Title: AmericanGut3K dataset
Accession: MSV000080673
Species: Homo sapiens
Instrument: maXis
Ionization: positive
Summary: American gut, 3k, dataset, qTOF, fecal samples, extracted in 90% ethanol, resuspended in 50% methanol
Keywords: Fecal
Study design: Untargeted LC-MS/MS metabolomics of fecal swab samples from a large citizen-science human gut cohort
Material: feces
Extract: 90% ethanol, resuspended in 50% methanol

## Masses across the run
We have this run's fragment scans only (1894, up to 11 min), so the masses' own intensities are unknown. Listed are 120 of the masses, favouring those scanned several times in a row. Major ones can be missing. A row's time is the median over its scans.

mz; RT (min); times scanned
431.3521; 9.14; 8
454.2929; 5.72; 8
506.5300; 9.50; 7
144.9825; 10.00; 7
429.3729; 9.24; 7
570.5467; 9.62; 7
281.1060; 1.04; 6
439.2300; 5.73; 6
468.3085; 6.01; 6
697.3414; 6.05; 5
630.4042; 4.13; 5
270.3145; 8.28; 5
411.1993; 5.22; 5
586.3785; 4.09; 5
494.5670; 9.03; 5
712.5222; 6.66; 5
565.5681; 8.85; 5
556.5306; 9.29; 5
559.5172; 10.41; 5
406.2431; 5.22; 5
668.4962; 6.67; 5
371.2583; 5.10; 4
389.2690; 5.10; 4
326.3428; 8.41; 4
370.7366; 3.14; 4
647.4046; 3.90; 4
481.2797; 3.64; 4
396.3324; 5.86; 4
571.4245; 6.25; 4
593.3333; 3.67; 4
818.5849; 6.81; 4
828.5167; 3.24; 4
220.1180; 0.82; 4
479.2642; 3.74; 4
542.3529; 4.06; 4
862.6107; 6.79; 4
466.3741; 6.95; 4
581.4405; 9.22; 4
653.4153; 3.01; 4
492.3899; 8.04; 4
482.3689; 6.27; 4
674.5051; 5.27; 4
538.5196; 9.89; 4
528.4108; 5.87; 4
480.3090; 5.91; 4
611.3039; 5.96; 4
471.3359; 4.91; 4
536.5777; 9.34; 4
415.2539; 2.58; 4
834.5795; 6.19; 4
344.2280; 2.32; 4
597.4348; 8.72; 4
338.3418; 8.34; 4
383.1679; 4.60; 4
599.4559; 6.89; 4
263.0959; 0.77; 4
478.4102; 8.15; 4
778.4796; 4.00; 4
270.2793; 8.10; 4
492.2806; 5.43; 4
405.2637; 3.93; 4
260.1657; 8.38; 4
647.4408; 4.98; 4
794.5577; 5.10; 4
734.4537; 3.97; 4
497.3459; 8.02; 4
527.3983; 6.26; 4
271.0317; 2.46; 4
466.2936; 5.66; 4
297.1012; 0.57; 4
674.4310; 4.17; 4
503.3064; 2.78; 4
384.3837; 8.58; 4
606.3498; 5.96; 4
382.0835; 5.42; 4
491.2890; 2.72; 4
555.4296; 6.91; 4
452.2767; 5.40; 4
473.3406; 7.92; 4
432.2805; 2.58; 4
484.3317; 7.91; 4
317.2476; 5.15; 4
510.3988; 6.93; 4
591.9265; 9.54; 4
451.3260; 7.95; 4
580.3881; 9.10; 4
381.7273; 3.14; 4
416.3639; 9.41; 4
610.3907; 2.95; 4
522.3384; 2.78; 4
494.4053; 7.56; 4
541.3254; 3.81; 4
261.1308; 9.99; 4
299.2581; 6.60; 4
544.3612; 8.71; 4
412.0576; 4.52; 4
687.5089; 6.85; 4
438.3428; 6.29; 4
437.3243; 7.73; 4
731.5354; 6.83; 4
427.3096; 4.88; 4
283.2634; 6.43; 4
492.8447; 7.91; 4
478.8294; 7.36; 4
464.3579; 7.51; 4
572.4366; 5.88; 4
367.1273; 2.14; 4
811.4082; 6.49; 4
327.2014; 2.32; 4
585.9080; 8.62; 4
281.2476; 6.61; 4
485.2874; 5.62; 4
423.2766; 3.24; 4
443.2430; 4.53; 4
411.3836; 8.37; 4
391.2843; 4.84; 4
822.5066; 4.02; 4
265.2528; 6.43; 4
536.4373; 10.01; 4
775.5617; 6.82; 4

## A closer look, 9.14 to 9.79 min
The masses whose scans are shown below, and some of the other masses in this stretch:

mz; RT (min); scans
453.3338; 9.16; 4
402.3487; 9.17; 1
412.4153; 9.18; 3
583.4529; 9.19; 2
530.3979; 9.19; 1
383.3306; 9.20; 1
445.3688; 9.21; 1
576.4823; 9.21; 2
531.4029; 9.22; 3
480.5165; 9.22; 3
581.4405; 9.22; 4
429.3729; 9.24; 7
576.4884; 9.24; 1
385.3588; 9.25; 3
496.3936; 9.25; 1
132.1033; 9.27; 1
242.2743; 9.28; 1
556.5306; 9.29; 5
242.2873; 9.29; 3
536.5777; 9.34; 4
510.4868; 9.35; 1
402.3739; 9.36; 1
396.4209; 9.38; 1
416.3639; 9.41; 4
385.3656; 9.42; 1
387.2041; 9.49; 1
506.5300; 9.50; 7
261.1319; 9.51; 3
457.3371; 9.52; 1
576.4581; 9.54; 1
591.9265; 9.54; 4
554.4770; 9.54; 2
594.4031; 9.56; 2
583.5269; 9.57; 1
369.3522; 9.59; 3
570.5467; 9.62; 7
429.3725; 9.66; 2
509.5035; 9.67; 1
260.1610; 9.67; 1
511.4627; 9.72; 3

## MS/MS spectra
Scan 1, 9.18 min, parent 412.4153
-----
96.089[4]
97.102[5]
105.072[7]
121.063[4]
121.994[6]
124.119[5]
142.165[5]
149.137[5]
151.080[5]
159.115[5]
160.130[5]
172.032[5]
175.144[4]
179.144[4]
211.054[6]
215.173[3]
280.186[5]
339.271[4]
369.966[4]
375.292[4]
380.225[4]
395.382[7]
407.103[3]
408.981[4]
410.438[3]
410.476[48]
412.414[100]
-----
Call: Best ion formula, uncertain: C26H54NO2+. This scan alone may not settle the call.

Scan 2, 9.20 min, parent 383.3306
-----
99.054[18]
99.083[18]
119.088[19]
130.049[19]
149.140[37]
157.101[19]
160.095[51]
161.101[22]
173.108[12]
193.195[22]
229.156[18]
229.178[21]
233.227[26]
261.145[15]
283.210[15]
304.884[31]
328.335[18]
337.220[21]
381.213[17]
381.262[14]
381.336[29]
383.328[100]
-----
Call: Best ion formula, uncertain: C27H43O+. This scan alone may not settle the call.

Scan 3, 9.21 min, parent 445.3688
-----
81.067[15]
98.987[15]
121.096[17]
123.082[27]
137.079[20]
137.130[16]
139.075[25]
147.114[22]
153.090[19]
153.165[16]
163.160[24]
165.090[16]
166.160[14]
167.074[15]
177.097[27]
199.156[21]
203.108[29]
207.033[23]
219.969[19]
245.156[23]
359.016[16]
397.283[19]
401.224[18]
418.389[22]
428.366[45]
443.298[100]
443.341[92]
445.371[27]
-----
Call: Best ion formula, uncertain: C29H49O3+. This scan alone may not settle the call. Some main peaks are unassigned, so the spectrum may be mixed.

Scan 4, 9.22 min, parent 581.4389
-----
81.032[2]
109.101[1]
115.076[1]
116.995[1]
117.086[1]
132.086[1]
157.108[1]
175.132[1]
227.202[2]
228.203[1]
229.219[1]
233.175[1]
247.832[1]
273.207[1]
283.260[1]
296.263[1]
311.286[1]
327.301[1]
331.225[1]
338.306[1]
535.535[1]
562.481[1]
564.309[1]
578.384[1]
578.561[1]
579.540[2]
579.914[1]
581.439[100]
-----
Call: Best ion formula, uncertain: C32H62NaO7+. This scan alone may not settle the call.

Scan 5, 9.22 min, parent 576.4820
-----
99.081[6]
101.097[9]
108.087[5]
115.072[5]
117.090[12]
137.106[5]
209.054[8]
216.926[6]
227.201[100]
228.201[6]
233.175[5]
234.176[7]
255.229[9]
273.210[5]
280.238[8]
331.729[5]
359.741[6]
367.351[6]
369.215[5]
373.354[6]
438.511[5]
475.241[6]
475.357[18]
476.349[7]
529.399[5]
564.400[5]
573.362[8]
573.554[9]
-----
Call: Best ion formula, uncertain: C32H66NO7+. This scan alone may not settle the call. Confidence 0.81.
Peak assignments: 99.081 = C6H11O+; 101.097 = C6H13O+; 117.090 = C6H13O2+; 227.201 = C14H27O2+; 233.175 = C12H25O4+
Possible structures for C32H62O7 [M+NH4]+ (probability): CCCCCCCCCCCC(=O)OCCOCCOCCOCCOC(=O)CCCCCCCCCCC, p=13%; none of these, p=87%

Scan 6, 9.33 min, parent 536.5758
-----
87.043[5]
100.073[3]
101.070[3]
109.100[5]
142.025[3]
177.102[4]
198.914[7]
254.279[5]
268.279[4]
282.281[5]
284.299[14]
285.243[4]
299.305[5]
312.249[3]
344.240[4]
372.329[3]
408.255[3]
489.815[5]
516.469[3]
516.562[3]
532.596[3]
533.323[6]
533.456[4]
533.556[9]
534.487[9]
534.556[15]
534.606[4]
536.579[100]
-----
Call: By mass alone: 109.100 C8H13+, 101.070 C4H9N2O+, 87.043 C4H7O2+.

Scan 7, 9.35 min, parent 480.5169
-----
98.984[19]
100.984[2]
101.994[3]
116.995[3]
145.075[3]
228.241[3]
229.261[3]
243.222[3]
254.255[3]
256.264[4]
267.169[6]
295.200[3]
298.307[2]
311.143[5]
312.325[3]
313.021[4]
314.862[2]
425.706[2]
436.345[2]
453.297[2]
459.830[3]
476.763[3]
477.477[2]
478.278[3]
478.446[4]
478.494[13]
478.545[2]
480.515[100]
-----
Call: Best ion formula, uncertain: C32H66NO+. This scan alone may not settle the call.

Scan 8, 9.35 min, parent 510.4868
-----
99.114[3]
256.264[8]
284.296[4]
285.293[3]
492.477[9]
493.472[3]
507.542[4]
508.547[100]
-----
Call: Best ion formula, uncertain: C32H64NO3+. Some main peaks are unassigned, so the spectrum may be mixed.

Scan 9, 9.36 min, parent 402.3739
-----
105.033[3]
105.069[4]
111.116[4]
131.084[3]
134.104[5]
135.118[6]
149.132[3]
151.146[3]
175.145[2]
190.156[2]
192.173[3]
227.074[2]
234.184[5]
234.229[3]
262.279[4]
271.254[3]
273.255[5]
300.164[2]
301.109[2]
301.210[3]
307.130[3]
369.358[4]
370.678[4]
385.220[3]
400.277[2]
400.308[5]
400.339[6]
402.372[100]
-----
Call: Best ion formula, uncertain: C27H48NO+.

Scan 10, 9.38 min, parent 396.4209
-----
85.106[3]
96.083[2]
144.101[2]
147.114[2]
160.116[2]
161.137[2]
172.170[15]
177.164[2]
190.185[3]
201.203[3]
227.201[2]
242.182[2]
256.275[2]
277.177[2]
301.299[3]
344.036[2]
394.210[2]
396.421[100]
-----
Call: Ion formula C26H54NO+; adduct and structure open. This scan alone may not settle the call.

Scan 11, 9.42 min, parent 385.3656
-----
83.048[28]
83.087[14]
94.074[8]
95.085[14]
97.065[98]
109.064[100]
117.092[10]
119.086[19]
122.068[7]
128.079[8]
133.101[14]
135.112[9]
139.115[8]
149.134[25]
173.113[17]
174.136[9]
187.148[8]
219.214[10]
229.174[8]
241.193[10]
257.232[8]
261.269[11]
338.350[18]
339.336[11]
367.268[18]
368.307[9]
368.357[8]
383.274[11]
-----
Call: Tentative formulas, best first: C24H49O3+, score 0.25. By mass alone: 135.112 C5H15N2O2+, 97.065 C6H9O+, 95.085 C7H11+.

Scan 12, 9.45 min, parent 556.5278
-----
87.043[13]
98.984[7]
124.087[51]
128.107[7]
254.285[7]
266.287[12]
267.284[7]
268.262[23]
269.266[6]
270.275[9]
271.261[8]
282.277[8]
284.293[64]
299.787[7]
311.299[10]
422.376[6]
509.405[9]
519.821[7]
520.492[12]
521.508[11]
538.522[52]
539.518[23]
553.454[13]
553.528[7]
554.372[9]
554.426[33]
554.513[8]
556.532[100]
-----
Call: Tentatively the lipid Cer 34:0;O3 (C34H69NO4, [M+H]+).

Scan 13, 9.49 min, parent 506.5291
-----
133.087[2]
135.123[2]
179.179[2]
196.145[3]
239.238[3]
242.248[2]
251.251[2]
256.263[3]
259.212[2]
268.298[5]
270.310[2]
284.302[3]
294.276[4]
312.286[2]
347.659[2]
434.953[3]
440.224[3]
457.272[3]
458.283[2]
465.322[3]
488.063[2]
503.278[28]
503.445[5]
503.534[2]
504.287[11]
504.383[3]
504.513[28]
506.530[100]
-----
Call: Best ion formula, uncertain: C34H68NO+.

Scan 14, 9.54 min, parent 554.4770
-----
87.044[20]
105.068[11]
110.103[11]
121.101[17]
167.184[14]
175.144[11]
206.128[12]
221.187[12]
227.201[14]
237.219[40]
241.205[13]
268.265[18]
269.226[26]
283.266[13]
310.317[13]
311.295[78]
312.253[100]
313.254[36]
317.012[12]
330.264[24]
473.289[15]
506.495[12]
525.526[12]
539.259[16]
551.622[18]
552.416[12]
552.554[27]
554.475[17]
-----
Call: Best ion formula, uncertain: C33H64NO5+.

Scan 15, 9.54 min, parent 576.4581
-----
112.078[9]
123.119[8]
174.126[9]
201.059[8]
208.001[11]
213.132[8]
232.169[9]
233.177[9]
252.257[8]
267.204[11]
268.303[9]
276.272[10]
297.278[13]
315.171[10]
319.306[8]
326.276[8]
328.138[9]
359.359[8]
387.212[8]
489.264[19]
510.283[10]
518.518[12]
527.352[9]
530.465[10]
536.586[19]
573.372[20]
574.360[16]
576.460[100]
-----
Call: Best ion formula, uncertain: C33H63NNaO5+. Another ion of the same compound would help confirm this.

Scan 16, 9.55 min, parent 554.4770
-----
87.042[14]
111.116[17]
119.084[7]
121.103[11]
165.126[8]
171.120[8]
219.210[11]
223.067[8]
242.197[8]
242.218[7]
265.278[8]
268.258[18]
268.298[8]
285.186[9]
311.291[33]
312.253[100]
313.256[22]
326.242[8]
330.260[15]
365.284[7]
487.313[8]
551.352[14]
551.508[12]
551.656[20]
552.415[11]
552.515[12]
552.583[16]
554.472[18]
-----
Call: Best ion formula, uncertain: C33H64NO5+.

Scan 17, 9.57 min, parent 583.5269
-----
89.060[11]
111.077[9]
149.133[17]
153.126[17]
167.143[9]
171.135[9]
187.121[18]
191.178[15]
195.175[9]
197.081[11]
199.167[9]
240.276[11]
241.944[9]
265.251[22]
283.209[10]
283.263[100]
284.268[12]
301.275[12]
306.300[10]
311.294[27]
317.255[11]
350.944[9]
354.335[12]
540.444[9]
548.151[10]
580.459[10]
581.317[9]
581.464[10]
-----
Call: Best ion formula, uncertain: C36H71O5+. Confidence 0.79. Likely class: Fatty Acyls.
Peak assignments: 149.133 = C11H17+; 153.126 = C10H17O+; 167.143 = C11H19O+; 191.178 = C14H23+; 265.251 = C18H33O+; 283.263 = C18H35O2+; 301.275 = C18H37O3+; 311.294 = C20H39O2+
Possible structures for C36H70O5 [M+H]+ (probability): 12-(12-hydroxyoctadecanoyloxy)octadecanoic acid, CCCCCCC(O)CCCCCCCCCCC(=O)OC(CCCCCC)CCCCCCCCCCC(=O)O, p=4%; 12-(7-hydroxyoctadecanoyloxy)octadecanoic acid, CCCCCCCCCCCC(O)CCCCCC(=O)OC(CCCCCC)CCCCCCCCCCC(=O)O, p=4%; 4-(12-hydroxyoctadecanoyloxy)octadecanoic acid, CCCCCCCCCCCCCCC(CCC(=O)O)OC(=O)CCCCCCCCCCC(O)CCCCCC, p=3%; none of these, p=89%

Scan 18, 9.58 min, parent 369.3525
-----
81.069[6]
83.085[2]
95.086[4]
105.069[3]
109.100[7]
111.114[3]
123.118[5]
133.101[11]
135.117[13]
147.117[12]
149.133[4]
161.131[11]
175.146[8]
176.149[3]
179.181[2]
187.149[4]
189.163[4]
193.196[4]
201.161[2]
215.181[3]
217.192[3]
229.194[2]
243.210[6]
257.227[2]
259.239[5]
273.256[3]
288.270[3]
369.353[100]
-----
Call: Ion formula C27H45+; adduct and structure open. This scan alone may not settle the call.

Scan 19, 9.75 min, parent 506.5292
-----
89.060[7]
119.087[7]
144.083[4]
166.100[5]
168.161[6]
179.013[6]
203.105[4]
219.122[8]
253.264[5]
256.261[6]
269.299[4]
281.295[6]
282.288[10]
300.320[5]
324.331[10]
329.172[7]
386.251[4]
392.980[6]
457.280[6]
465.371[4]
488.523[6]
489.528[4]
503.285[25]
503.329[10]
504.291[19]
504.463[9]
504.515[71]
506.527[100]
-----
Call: Best ion formula, uncertain: C34H68NO+.

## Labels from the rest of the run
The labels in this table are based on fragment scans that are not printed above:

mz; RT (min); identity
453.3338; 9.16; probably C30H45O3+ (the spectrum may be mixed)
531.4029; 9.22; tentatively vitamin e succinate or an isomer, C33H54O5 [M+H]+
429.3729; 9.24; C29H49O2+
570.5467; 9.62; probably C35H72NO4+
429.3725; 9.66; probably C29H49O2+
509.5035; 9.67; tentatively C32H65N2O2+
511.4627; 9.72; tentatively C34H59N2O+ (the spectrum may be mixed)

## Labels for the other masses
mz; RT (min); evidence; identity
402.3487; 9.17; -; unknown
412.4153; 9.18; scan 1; tentatively C26H54NO2+
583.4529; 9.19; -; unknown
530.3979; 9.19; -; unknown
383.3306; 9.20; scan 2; tentatively C27H43O+
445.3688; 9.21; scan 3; tentatively C29H49O3+ (the spectrum may be mixed)
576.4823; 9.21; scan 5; tentatively C32H66NO7+
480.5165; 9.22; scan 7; tentatively C32H66NO+
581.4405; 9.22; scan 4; tentatively C32H62NaO7+
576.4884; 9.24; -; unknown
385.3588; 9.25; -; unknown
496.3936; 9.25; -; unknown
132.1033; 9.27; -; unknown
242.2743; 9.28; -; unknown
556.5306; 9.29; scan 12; tentatively Cer 34:0;O3, C34H69NO4 [M+H]+
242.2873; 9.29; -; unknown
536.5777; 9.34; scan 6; unknown
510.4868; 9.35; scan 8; tentatively C32H64NO3+ (the spectrum may be mixed)
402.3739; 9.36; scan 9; tentatively C27H48NO+
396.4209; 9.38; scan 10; probably C26H54NO+
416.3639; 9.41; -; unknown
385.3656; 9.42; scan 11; unknown
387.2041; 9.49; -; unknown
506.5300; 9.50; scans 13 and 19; tentatively C34H68NO+
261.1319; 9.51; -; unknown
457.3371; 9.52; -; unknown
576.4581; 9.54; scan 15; tentatively C33H63NNaO5+
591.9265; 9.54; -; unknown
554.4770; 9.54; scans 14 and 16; tentatively C33H64NO5+
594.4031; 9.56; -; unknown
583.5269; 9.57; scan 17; tentatively C36H71O5+
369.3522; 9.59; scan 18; probably C27H45+
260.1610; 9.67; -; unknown